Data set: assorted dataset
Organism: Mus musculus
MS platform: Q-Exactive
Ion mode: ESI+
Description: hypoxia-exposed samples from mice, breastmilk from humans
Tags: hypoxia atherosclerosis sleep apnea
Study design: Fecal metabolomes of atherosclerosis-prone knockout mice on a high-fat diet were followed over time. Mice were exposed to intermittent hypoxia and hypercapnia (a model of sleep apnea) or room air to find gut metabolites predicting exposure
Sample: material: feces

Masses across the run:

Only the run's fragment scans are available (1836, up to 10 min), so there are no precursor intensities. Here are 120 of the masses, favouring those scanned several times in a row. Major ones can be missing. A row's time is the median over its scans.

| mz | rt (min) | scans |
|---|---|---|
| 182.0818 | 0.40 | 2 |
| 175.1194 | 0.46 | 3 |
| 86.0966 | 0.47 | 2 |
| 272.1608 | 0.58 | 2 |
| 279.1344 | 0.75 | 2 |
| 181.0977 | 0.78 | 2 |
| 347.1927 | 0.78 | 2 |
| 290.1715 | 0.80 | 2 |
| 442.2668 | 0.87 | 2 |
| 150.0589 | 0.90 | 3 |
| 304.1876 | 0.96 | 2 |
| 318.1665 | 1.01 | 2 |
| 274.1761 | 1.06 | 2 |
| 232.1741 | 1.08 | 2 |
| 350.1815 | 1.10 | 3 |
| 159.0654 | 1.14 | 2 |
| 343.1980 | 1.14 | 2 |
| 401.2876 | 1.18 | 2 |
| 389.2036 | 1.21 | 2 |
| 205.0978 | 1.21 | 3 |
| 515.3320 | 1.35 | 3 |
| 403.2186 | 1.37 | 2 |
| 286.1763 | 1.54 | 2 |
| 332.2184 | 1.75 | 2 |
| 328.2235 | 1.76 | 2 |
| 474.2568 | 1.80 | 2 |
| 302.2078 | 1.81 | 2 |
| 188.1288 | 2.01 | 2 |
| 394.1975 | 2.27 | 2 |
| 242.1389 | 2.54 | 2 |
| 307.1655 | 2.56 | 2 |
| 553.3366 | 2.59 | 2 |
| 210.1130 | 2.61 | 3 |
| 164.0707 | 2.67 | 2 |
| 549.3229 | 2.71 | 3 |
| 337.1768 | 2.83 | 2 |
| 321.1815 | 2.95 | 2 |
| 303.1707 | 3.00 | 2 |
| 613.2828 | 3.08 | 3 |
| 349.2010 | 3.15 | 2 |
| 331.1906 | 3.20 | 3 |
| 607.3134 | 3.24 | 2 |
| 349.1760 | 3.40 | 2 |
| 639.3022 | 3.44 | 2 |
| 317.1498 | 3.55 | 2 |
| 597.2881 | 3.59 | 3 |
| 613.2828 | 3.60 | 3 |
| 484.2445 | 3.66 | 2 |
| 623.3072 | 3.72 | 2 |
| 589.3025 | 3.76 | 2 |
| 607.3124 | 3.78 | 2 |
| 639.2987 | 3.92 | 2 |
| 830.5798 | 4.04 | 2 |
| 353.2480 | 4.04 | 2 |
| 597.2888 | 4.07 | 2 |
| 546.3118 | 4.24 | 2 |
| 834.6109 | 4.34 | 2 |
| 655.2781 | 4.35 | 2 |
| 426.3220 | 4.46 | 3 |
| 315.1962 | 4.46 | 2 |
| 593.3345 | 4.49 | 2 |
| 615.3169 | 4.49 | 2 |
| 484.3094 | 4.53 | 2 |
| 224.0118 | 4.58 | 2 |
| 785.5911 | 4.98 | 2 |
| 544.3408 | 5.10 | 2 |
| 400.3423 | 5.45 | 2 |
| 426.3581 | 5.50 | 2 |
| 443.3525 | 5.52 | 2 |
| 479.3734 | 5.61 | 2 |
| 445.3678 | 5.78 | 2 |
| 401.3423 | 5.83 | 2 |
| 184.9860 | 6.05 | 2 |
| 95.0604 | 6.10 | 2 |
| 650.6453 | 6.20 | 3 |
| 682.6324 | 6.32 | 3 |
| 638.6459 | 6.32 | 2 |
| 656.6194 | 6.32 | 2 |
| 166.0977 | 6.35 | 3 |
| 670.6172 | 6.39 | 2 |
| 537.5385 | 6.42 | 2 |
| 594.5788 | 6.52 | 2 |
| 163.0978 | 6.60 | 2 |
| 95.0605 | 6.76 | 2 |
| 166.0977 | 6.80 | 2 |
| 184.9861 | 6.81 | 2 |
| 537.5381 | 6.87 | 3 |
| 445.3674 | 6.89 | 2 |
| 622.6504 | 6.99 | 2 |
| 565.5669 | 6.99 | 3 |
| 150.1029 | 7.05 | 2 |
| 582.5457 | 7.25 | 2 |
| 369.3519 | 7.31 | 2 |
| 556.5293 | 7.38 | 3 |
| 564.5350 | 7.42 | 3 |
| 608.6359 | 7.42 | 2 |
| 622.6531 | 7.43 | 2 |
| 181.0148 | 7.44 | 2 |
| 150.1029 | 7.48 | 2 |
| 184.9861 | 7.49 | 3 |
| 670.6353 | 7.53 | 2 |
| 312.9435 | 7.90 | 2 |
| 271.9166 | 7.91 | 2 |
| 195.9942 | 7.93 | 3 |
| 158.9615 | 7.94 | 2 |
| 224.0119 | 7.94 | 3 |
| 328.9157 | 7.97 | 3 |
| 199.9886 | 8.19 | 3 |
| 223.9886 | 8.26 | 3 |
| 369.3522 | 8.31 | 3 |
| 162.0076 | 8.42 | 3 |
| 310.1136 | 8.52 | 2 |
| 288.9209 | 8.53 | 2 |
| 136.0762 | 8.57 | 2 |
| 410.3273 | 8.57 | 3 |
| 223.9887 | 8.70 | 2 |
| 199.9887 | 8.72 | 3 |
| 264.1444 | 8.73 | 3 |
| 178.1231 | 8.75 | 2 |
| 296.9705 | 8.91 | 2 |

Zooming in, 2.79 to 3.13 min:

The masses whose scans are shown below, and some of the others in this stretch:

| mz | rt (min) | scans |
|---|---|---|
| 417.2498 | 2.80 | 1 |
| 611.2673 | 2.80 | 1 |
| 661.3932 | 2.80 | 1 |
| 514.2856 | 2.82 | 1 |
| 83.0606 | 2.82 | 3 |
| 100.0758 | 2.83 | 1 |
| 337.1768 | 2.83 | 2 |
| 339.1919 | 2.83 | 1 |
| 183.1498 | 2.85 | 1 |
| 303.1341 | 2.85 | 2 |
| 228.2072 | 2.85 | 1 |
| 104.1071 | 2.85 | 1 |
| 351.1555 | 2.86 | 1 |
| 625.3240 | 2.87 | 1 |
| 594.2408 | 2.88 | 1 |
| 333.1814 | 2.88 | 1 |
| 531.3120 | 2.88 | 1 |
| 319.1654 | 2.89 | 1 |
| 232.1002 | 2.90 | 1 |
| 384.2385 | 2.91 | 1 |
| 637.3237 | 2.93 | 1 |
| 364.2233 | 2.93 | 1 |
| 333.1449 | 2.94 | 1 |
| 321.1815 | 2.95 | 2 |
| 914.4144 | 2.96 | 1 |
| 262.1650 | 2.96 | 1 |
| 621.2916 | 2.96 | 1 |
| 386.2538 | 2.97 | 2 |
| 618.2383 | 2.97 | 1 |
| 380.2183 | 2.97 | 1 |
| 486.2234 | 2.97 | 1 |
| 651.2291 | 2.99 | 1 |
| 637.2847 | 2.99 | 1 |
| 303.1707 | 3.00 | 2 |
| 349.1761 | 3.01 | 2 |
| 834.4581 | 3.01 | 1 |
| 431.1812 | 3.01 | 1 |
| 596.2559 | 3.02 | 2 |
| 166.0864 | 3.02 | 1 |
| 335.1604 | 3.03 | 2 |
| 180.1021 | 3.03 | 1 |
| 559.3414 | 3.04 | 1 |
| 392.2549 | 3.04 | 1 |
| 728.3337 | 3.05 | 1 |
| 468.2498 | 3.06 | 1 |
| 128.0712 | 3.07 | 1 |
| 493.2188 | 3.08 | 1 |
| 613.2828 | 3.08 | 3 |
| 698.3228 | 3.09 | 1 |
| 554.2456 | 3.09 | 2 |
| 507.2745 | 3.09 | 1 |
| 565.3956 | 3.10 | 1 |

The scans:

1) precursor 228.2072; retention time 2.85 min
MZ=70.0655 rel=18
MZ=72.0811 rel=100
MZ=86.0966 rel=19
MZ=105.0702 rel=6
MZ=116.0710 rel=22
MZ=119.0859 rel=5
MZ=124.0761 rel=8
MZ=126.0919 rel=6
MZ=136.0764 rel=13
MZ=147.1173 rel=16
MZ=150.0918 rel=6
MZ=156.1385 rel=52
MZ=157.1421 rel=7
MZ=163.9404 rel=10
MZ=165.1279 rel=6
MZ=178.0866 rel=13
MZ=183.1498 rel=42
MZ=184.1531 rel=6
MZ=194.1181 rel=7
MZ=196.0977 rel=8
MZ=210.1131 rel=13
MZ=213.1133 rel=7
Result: Tentative composition C12H26N3O+. The call may need more than this one scan.
Peak assignments:
m/z 183.1498 C10H19N2O+ (loss of C2H7N)
m/z 156.1385 C9H18NO+ (loss of C3H8N2)
m/z 126.0919 C7H12NO+
m/z 124.0761 C7H10NO+
m/z 119.0859 C9H11+
m/z 105.0702 C8H9+
m/z 86.0966 C5H12N+
m/z 72.0811 C4H10N+
m/z 70.0655 C4H8N+

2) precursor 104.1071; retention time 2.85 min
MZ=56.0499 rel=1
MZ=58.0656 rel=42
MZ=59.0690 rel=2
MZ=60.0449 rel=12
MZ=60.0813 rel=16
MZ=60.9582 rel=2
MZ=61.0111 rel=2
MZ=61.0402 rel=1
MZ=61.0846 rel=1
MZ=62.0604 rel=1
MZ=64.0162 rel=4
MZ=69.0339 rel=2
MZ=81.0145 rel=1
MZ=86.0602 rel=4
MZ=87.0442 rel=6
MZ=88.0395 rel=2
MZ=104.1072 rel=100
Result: [M]+ of C5H14NO; a weak lead is Choline, C[N+](C)(C)CCO or something close to it.
Peak assignments:
m/z 104.1072 C5H14NO+ precursor
m/z 60.0813 C3H10N+ (loss of C2H4O)
m/z 60.0449 C2H6NO+ (loss of C3H8)
m/z 58.0656 C3H8N+ (loss of C2H6O)
Chance of each structure for C5H14NO [M]+:
Choline, C[N+](C)(C)CCO 46%
not listed 54%

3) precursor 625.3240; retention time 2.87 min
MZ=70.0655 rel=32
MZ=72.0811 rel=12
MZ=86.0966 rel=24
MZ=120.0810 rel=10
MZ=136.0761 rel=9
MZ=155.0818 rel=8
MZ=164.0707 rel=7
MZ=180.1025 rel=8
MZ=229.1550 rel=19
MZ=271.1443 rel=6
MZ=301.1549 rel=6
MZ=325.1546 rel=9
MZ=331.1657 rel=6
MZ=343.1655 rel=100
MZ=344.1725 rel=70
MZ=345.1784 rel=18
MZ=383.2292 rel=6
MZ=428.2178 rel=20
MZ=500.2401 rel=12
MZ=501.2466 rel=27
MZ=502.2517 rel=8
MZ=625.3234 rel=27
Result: Tentative composition C33H45N4O8+. Another ion of the same compound would help confirm this.
Peak assignments:
m/z 625.3234 C33H45N4O8+ precursor
m/z 501.2466 C26H35N3O7+•
m/z 500.2401 C26H34N3O7+
m/z 428.2178 C23H30N3O5+
m/z 383.2292 C18H31N4O5+
m/z 344.1725 C16H26NO7+
m/z 343.1655 C19H23N2O4+
m/z 331.1657 C18H23N2O4+
m/z 325.1546 C19H21N2O3+
m/z 301.1549 C17H21N2O3+
m/z 271.1443 C16H19N2O2+
m/z 229.1550 C11H21N2O3+
m/z 180.1025 C10H14NO2+
m/z 164.0707 C9H10NO2+
m/z 155.0818 C7H11N2O2+
m/z 136.0761 C8H10NO+
m/z 120.0810 C8H10N+
m/z 86.0966 C5H12N+
m/z 72.0811 C4H10N+
m/z 70.0655 C4H8N+

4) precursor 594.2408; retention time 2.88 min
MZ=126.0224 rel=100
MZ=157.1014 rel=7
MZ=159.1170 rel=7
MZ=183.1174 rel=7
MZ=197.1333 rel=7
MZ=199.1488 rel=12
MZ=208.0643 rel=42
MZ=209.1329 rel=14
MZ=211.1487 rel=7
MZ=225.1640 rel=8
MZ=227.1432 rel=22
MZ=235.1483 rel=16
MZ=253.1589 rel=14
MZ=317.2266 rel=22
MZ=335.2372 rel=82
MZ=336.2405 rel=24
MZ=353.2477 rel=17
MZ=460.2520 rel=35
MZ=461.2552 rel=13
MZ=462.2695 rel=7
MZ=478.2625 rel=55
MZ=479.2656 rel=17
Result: Likely formula C26H43NO10S2 ([M+H]+, ion C26H44NO10S2+).
Peak assignments:
m/z 462.2695 C22H40NO9+
m/z 460.2520 C23H40O7S+•
m/z 353.2477 C24H33O2+
m/z 335.2372 C24H31O+
m/z 317.2266 C24H29+
m/z 253.1589 C18H21O+
m/z 235.1483 C18H19+
m/z 227.1432 C16H19O+
m/z 225.1640 C17H21+
m/z 211.1487 C16H19+
m/z 209.1329 C16H17+
m/z 208.0643 C7H14NO4S+
m/z 199.1488 C15H19+
m/z 197.1333 C15H17+
m/z 183.1174 C14H15+
m/z 159.1170 C12H15+
m/z 157.1014 C12H13+
m/z 126.0224 C2H8NO3S+

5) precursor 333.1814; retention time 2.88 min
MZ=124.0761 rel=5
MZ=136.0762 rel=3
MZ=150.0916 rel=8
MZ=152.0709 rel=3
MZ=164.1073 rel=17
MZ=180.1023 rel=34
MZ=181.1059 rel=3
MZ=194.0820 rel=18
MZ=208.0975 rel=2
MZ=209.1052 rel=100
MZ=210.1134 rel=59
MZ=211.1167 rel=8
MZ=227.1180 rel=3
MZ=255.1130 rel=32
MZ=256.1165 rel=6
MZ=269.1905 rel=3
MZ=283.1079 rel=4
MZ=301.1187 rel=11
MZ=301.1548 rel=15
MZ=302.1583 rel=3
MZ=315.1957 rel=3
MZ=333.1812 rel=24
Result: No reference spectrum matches. Ranked ion formulas (unconfirmed): C18H25N2O4+ 0.59. The first would be C18H24N2O4 as [M+H]+. Under C18H25N2O4+: fragments: 301.1548 C17H21N2O3+, 255.1130 C15H15N2O2+, 210.1134 C11H16NO3+, 194.0820 C10H12NO3+, 180.1023 C10H14NO2+, 164.1073 C10H14NO+, 150.0916 C9H12NO+, 124.0761 C7H10NO+. Neutral losses: CH4O to 301.1548.

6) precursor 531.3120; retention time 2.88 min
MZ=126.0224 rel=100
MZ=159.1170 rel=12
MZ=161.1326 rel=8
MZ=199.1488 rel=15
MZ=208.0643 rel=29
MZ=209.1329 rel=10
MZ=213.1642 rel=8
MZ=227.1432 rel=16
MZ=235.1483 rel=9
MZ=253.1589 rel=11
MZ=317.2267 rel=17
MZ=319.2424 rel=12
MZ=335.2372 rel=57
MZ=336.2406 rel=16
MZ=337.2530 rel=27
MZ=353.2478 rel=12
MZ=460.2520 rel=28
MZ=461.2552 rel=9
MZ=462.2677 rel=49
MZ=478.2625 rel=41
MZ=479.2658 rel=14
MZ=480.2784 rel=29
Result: Tentative composition C26H47N2O7S+.
Peak assignments:
m/z 478.2625 C26H40NO5S+ (loss of 2 H2O + NH3)
m/z 460.2520 C26H38NO4S+
m/z 227.1432 C16H19O+
m/z 213.1642 C16H21+
m/z 208.0643 C7H14NO4S+
m/z 199.1488 C15H19+
m/z 161.1326 C12H17+
m/z 159.1170 C12H15+
m/z 126.0224 C2H8NO3S+
Chance of each structure for C26H43NO7S [M+NH4]+:
CC(CCC(=O)NCCS(=O)(=O)O)C1CCC2C3C(=O)C(O)C4CC(O)CCC4(C)C3CCC12C (in silico) 14%
not listed 86%

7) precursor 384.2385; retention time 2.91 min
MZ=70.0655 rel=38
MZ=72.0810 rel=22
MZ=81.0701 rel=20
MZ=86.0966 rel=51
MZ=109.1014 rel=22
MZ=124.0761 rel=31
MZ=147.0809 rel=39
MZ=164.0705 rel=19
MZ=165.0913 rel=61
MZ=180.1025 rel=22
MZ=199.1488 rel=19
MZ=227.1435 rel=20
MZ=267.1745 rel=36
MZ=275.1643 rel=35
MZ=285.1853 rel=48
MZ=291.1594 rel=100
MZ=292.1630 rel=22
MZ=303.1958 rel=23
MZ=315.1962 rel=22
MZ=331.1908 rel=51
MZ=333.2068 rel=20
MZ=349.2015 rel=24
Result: Tentative composition C20H34NO6+.
Peak assignments:
m/z 349.2015 C20H29O5+ (loss of H2O + NH3)
m/z 331.1908 C20H27O4+ (loss of 2 H2O + NH3)
m/z 303.1958 C19H27O3+
m/z 291.1594 C17H23O4+
m/z 285.1853 C19H25O2+
m/z 275.1643 C17H23O3+
m/z 267.1745 C19H23O+
m/z 199.1488 C15H19+
m/z 180.1025 C10H14NO2+
m/z 165.0913 C10H13O2+
m/z 164.0705 C9H10NO2+
m/z 147.0809 C10H11O+
m/z 109.1014 C8H13+
m/z 81.0701 C6H9+

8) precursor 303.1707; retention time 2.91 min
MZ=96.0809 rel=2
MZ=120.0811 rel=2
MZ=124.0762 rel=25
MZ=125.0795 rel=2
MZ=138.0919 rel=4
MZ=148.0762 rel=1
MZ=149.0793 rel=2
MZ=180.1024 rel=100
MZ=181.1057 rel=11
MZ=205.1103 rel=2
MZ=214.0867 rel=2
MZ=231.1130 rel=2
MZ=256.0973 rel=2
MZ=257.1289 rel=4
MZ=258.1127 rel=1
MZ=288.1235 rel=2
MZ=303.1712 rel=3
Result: Tentative composition C17H23N2O3+.
Peak assignments:
m/z 303.1712 C17H23N2O3+ precursor
m/z 180.1024 C10H14NO2+
m/z 138.0919 C8H12NO+
m/z 124.0762 C7H10NO+

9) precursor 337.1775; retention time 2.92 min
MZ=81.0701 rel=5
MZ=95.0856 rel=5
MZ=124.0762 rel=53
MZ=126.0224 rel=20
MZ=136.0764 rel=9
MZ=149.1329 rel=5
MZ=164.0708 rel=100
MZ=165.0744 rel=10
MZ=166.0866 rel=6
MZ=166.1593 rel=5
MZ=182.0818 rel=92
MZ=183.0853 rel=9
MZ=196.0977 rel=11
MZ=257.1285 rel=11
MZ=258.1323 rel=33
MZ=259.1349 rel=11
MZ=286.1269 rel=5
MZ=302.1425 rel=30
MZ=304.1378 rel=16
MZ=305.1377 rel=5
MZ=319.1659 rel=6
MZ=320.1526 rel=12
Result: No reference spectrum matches. No confident formula. By mass alone: 136.0764 C8H10NO+, 124.0762 C7H10NO+.

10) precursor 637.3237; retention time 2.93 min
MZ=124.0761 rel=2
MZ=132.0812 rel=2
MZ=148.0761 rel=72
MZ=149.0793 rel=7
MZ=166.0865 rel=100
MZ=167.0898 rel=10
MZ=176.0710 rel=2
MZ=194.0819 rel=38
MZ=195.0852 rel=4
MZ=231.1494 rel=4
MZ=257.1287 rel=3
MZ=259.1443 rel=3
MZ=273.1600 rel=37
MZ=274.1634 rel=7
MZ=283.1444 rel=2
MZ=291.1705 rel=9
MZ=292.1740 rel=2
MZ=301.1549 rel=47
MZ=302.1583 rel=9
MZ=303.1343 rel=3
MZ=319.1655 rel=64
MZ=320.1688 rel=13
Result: Tentative composition C34H45N4O8+.
Peak assignments:
m/z 319.1655 C17H23N2O4+
m/z 301.1549 C17H21N2O3+
m/z 291.1705 C16H23N2O3+
m/z 273.1600 C16H21N2O2+
m/z 194.0819 C10H12NO3+
m/z 166.0865 C9H12NO2+
m/z 148.0761 C9H10NO+

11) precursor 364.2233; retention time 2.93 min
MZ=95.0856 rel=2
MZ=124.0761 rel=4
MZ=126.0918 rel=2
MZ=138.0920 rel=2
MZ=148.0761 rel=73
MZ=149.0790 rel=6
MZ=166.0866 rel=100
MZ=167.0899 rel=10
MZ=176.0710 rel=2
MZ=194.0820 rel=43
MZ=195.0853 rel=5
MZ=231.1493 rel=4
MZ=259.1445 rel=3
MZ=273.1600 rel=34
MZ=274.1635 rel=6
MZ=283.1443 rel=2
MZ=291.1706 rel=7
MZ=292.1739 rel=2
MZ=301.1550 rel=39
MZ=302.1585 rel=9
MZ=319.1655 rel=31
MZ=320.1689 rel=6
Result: Tentative composition C19H30N3O4+. This scan alone may not settle the call.
Peak assignments:
m/z 319.1655 C17H23N2O4+ (loss of C2H7N)
m/z 301.1550 C17H21N2O3+
m/z 291.1706 C16H23N2O3+ (loss of C3H7NO)
m/z 273.1600 C16H21N2O2+ (loss of C3H9NO2)
m/z 194.0820 C10H12NO3+
m/z 166.0866 C9H12NO2+
m/z 148.0761 C9H10NO+

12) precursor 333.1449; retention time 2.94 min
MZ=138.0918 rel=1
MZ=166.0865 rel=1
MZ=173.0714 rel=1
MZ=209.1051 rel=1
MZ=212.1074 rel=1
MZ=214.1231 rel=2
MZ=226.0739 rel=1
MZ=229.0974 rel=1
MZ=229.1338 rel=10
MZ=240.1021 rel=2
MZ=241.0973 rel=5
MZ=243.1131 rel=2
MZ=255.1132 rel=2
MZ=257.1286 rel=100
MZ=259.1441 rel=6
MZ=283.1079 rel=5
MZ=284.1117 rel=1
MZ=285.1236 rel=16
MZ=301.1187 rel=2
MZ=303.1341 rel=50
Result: Likely formula C17H20N2O5 ([M+H]+, ion C17H21N2O5+). This scan alone may not settle the call.
Peak assignments:
m/z 303.1341 C16H19N2O4+ (loss of CH2O)
m/z 285.1236 C16H17N2O3+ (loss of CH4O2)
m/z 283.1079 C16H15N2O3+
m/z 259.1441 C15H19N2O2+ (loss of C2H2O3)
m/z 257.1286 C15H17N2O2+ (loss of C2H4O3)
m/z 241.0973 C14H13N2O2+ (loss of C3H8O3)
m/z 229.1338 C14H17N2O+

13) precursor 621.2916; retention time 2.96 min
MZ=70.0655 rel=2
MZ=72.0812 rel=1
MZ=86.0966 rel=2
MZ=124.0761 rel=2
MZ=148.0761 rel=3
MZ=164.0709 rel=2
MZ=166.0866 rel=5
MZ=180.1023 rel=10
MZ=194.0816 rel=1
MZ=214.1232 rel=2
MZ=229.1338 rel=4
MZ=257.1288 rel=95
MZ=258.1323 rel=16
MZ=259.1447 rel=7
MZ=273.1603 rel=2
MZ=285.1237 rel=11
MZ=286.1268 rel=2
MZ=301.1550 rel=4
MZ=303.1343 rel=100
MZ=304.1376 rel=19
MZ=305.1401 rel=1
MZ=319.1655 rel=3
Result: Tentative composition C33H41N4O8+. This scan alone may not settle the call.
Peak assignments:
m/z 303.1343 C16H19N2O4+
m/z 285.1237 C16H17N2O3+
m/z 259.1447 C15H19N2O2+
m/z 257.1288 C15H17N2O2+
m/z 229.1338 C14H17N2O+
m/z 180.1023 C10H14NO2+
m/z 166.0866 C9H12NO2+

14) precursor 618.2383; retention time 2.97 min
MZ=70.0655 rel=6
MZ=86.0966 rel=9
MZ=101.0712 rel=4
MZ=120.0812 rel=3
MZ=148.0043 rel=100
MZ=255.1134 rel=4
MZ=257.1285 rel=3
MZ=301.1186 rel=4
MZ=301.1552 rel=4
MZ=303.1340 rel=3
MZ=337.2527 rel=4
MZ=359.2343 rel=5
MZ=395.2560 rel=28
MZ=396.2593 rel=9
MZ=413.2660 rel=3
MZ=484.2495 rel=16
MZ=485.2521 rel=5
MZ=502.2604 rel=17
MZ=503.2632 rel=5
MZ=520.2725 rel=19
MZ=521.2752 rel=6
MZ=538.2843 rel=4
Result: [M+Na]+ of C26H45NO10S2; a weak lead is 3-Sulfocholyltaurine, CC(CCC(=O)NCCS(=O)(=O)O)C1CCC2C3C(O)CC4CC(OS(=O)(=O)O)CCC4(C)C3CC(O)C12C or something close to it.
Peak assignments:
m/z 520.2725 C26H43NNaO6S+ (loss of H2O4S)
m/z 502.2604 C25H42O8S+•
m/z 148.0043 C2H7NNaO3S+
m/z 86.0966 C5H12N+
m/z 70.0655 C4H8N+
Chance of each structure for C26H45NO10S2 [M+Na]+:
3-Sulfocholyltaurine, CC(CCC(=O)NCCS(=O)(=O)O)C1CCC2C3C(O)CC4CC(OS(=O)(=O)O)CCC4(C)C3CC(O)C12C 14%
CC(CCC(=O)NCCS(=O)(=O)O)C1CCC2C3C(OS(=O)(=O)O)CC4CC(O)CCC4(C)C3CC(O)C12C 9%
CC(CCC(=O)NCCS(=O)(=O)O)C1CCC2C3C(OS(=O)(=O)O)C(O)C4CC(O)CCC4(C)C3CCC12C 7%
not listed 70%

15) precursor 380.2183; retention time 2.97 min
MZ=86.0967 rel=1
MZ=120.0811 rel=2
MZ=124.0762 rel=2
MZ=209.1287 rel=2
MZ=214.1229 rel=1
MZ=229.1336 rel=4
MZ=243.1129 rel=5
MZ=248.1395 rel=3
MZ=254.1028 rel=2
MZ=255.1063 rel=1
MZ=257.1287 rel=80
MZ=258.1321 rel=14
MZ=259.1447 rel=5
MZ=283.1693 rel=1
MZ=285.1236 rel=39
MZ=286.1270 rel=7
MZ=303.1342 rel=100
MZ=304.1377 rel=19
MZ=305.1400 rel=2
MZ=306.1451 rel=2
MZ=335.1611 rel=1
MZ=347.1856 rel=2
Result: Tentative composition C19H30N3O5+.
Peak assignments:
m/z 303.1342 C16H19N2O4+
m/z 285.1236 C16H17N2O3+
m/z 259.1447 C15H19N2O2+
m/z 229.1336 C14H17N2O+

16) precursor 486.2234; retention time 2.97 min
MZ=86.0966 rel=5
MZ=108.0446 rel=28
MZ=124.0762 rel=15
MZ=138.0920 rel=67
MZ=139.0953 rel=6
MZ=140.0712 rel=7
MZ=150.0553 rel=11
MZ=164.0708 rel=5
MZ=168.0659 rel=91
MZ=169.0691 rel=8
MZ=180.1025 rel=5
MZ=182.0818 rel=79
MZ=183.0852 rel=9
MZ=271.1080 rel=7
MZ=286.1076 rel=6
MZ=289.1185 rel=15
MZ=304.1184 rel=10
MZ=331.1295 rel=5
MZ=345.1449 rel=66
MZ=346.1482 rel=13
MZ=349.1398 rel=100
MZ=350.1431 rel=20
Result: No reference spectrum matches. Ranked ion formulas (unconfirmed): C25H32N3O7+ 0.35. By mass alone: 168.0659 C8H10NO3+, 140.0712 C7H10NO2+, 138.0920 C8H12NO+, 124.0762 C7H10NO+, 108.0446 C6H6NO+, 86.0966 C5H12N+.

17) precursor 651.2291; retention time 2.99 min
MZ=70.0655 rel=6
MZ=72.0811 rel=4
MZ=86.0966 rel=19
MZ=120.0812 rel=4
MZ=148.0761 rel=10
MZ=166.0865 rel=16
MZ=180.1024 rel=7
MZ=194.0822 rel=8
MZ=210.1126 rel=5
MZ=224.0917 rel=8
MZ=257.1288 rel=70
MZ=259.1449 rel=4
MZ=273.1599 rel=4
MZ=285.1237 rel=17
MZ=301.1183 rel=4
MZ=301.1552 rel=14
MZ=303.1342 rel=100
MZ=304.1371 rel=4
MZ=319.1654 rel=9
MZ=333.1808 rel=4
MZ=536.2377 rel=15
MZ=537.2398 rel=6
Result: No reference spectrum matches. No confident formula. By mass alone: 86.0966 C5H12N+, 70.0655 C4H8N+. Often a marker: 86.0966 (leucine or isoleucine immonium); isomers are possible.

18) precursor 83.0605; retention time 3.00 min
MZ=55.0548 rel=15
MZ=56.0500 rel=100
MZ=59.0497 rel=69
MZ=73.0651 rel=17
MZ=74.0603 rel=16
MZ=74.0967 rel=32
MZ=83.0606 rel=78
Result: Tentatively Fomepizole, Cc1cn[nH]c1 (C4H6N2, [M+H]+).

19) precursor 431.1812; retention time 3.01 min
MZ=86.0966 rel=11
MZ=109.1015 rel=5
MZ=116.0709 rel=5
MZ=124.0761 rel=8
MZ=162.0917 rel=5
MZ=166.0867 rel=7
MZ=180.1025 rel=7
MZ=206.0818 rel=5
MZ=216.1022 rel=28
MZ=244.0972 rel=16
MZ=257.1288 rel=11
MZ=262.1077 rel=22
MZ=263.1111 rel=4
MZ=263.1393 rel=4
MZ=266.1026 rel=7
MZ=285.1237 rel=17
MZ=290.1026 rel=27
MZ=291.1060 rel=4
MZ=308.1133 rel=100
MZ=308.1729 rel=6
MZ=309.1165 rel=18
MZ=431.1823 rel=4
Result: Tentative composition C22H27N2O7+.
Peak assignments:
m/z 431.1823 C22H27N2O7+ precursor
m/z 308.1133 C15H18NO6+
m/z 290.1026 C15H16NO5+
m/z 285.1237 C16H17N2O3+
m/z 266.1026 C13H16NO5+
m/z 262.1077 C14H16NO4+
m/z 257.1288 C15H17N2O2+
m/z 244.0972 C14H14NO3+
m/z 216.1022 C13H14NO2+
m/z 206.0818 C11H12NO3+
m/z 180.1025 C10H14NO2+
m/z 166.0867 C9H12NO2+
m/z 162.0917 C10H12NO+
m/z 124.0761 C7H10NO+
m/z 116.0709 C5H10NO2+
m/z 109.1015 C8H13+
m/z 86.0966 C5H12N+

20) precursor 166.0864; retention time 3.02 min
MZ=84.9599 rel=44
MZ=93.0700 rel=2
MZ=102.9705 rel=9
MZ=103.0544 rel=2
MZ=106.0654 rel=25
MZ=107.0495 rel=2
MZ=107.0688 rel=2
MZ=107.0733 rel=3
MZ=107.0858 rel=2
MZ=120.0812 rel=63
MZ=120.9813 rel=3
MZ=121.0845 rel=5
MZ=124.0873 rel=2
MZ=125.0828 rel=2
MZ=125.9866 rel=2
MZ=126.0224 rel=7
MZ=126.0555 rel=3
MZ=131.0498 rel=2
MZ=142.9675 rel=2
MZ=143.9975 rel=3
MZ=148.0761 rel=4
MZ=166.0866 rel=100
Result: Likely formula C9H11NO2 ([M+H]+, ion C9H12NO2+).
Peak assignments:
m/z 166.0866 C9H12NO2+ precursor
m/z 148.0761 C9H10NO+ (loss of H2O)
m/z 126.0555 C6H8NO2+ (loss of C3H4)
m/z 120.0812 C8H10N+ (loss of CH2O2)
m/z 106.0654 C7H8N+ (loss of C2H4O2)
Chance of each structure for C9H11NO2 [M+H]+:
3-(4-Aminophenyl)propionic acid, Nc1ccc(CCC(=O)O)cc1 42%
3-(3-aminophenyl)propanoic acid, Nc1cccc(CCC(=O)O)c1 3%
not listed 55%

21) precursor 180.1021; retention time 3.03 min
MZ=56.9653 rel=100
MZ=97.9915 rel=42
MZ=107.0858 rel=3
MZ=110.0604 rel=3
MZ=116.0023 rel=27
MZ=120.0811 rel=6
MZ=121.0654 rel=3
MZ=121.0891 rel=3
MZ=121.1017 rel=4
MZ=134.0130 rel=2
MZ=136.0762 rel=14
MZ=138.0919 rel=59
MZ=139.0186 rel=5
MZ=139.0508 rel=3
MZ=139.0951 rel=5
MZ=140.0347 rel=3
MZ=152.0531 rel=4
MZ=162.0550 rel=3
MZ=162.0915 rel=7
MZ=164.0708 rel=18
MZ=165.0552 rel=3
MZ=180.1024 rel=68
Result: Tentative composition C10H14NO2+. Possibly formed in the source. Some main peaks are unassigned, so the spectrum may be mixed.

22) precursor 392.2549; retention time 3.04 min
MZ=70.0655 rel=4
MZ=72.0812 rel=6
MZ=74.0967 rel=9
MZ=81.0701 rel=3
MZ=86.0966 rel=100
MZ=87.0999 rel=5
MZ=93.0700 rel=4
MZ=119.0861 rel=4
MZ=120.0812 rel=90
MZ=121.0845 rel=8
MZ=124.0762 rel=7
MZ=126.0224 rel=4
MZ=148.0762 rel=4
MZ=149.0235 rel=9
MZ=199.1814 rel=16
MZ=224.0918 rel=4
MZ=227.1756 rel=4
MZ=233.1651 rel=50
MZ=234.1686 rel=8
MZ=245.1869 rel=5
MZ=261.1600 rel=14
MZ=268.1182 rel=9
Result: Likely formula C21H33N3O4 ([M+H]+, ion C21H34N3O4+). Likely class: Polypeptides.
Peak assignments:
m/z 261.1600 C15H21N2O2+
m/z 245.1869 C12H25N2O3+
m/z 233.1651 C14H21N2O+
m/z 227.1756 C12H23N2O2+
m/z 224.0918 C11H14NO4+
m/z 199.1814 C11H23N2O+
m/z 149.0235 C8H5O3+
m/z 148.0762 C9H10NO+
m/z 124.0762 C7H10NO+
m/z 120.0812 C8H10N+
m/z 86.0966 C5H12N+
m/z 74.0967 C4H12N+
m/z 72.0812 C4H10N+
Chance of each structure for C21H33N3O4 [M+H]+:
Leu-Leu-Phe, CC(C)CC(N)C(=O)NC(CC(C)C)C(=O)NC(Cc1ccccc1)C(=O)O 14%
Ile-Leu-Phe, CCC(C)C(N)C(=O)NC(CC(C)C)C(=O)NC(Cc1ccccc1)C(=O)O 5%
Ile-Ile-Phe, CCC(C)C(N)C(=O)NC(C(=O)NC(Cc1ccccc1)C(=O)O)C(C)CC 4%
Leu-Ile-Phe, CCC(C)C(NC(=O)C(N)CC(C)C)C(=O)NC(Cc1ccccc1)C(=O)O 3%
not listed 74%

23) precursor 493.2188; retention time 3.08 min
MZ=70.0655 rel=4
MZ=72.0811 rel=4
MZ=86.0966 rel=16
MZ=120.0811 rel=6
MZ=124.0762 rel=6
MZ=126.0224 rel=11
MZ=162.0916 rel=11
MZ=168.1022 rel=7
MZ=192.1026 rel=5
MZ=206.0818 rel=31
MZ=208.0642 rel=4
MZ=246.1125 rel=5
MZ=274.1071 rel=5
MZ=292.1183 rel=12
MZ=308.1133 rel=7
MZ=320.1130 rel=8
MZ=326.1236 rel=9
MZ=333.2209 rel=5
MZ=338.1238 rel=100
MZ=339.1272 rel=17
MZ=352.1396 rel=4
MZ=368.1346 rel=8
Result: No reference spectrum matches. No confident formula. By mass alone: 124.0762 C7H10NO+, 120.0811 C8H10N+, 86.0966 C5H12N+.

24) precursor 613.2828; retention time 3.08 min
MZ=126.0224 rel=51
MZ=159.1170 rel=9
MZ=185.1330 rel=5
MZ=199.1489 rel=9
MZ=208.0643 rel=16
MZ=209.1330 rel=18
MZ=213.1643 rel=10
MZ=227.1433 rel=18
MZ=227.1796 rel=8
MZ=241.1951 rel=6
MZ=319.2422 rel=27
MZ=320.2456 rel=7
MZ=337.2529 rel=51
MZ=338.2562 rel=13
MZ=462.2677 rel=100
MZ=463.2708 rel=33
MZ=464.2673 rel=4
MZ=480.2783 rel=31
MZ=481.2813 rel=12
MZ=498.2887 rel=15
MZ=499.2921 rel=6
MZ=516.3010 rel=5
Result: Ion formula C26H49N2O10S2+; adduct and structure open.
Peak assignments:
m/z 516.3010 C26H46NO7S+ (loss of H3NO3S)
m/z 241.1951 C18H25+
m/z 227.1796 C17H23+
m/z 227.1433 C16H19O+
m/z 213.1643 C16H21+
m/z 208.0643 C7H14NO4S+
m/z 199.1489 C15H19+
m/z 185.1330 C14H17+
m/z 159.1170 C12H15+
m/z 126.0224 C2H8NO3S+

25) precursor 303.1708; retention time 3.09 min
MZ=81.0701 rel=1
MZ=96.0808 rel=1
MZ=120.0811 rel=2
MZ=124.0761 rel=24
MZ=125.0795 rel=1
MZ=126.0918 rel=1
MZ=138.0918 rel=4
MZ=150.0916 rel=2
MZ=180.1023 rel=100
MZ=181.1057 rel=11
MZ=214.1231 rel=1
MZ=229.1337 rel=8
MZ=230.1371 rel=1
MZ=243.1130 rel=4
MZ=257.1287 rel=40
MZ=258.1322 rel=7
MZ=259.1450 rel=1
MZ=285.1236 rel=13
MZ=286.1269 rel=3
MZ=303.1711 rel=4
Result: Tentative composition C17H23N2O3+.
Peak assignments:
m/z 303.1711 C17H23N2O3+ precursor
m/z 257.1287 C15H17N2O2+ (loss of C2H6O)
m/z 243.1130 C14H15N2O2+ (loss of C3H8O)
m/z 229.1337 C14H17N2O+ (loss of C3H6O2)
m/z 180.1023 C10H14NO2+
m/z 138.0918 C8H12NO+
m/z 124.0761 C7H10NO+

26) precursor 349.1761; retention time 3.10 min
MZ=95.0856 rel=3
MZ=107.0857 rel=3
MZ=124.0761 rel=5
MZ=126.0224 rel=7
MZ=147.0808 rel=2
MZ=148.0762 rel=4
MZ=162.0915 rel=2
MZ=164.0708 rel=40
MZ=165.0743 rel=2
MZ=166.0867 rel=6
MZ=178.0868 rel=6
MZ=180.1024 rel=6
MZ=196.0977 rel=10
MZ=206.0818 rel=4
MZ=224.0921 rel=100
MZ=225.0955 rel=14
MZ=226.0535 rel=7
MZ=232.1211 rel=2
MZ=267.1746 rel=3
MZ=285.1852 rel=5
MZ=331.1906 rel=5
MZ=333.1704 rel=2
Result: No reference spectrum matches. Ranked ion formulas (unconfirmed): C18H25N2O5+ 0.27. By mass alone: 124.0761 C7H10NO+.

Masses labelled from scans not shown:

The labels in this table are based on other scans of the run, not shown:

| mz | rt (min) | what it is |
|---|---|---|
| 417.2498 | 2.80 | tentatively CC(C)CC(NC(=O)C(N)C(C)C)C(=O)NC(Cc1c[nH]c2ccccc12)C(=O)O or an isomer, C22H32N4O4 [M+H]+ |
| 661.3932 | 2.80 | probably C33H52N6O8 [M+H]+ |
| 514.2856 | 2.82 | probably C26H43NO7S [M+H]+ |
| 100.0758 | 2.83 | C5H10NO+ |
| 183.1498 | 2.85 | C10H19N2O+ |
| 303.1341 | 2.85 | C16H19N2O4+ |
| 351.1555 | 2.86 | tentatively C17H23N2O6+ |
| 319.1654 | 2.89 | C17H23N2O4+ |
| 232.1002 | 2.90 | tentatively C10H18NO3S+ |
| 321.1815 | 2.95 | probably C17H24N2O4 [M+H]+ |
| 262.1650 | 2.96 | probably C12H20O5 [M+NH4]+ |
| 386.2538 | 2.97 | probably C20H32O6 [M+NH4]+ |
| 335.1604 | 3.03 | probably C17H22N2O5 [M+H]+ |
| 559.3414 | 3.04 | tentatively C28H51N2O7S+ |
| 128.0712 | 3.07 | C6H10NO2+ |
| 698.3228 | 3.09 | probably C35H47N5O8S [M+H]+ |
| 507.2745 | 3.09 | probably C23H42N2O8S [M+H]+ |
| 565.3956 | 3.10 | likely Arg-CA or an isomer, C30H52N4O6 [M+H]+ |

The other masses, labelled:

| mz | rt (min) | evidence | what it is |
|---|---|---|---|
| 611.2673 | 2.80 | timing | probably [M+NH4]+ of the molecule that gives 594.2408 (C26H43NO10S2) |
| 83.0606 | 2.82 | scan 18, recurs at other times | tentatively Fomepizole, C4H6N2 [M+H]+ (perhaps background, or a peak's tail) |
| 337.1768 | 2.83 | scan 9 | unlabelled |
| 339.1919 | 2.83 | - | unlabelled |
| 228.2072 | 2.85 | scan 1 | tentatively C12H26N3O+ |
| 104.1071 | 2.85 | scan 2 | tentatively Choline or an isomer, C5H14NO [M]+ |
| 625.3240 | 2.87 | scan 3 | tentatively C33H45N4O8+ |
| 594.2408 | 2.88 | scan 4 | probably C26H43NO10S2 [M+H]+ |
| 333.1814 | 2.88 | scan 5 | unlabelled |
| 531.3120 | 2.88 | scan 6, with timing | probably [M+NH4]+ of the molecule that gives 514.2856 (C26H43NO7S) |
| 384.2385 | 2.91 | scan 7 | tentatively C20H34NO6+ |
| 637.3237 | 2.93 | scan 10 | tentatively C34H45N4O8+ |
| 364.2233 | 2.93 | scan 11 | tentatively C19H30N3O4+ |
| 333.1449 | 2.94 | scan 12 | probably C17H20N2O5 [M+H]+ |
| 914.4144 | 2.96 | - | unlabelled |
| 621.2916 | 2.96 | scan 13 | tentatively C33H41N4O8+ |
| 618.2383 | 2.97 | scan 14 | tentatively 3-Sulfocholyltaurine or an isomer, C26H45NO10S2 [M+Na]+ |
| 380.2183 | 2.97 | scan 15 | tentatively C19H30N3O5+ |
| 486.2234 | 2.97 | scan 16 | unlabelled |
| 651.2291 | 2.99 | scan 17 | unlabelled |
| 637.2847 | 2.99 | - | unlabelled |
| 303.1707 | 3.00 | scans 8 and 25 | tentatively C17H23N2O3+ |
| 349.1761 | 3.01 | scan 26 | unlabelled |
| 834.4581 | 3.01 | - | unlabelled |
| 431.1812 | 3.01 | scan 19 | tentatively C22H27N2O7+ |
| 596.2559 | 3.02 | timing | probably [M+H]+ of the molecule that gives 618.2383 (tentatively 3-Sulfocholyltaurine or an isomer) |
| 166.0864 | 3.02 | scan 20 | probably C9H11NO2 [M+H]+ |
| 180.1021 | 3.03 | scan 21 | tentatively C10H14NO2+ (the spectrum may be mixed) |
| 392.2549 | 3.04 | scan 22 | probably C21H33N3O4 [M+H]+ |
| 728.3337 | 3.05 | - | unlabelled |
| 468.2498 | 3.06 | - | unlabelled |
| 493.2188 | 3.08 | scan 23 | unlabelled |
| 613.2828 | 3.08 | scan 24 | C26H49N2O10S2+ |
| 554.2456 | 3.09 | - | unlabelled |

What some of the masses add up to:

- At 2.82 min, 2 masses probably come from one molecule, C26H43NO7S: 514.2856 [M+H]+ and 531.3120 [M+NH4]+.
- At 2.88 min, 2 masses probably come from one molecule, C26H43NO10S2: 594.2408 [M+H]+ and 611.2673 [M+NH4]+.
- At 2.97 min, 2 masses probably come from one molecule, tentatively 3-Sulfocholyltaurine or an isomer (C26H45NO10S2): 618.2383 [M+Na]+ and 596.2559 [M+H]+.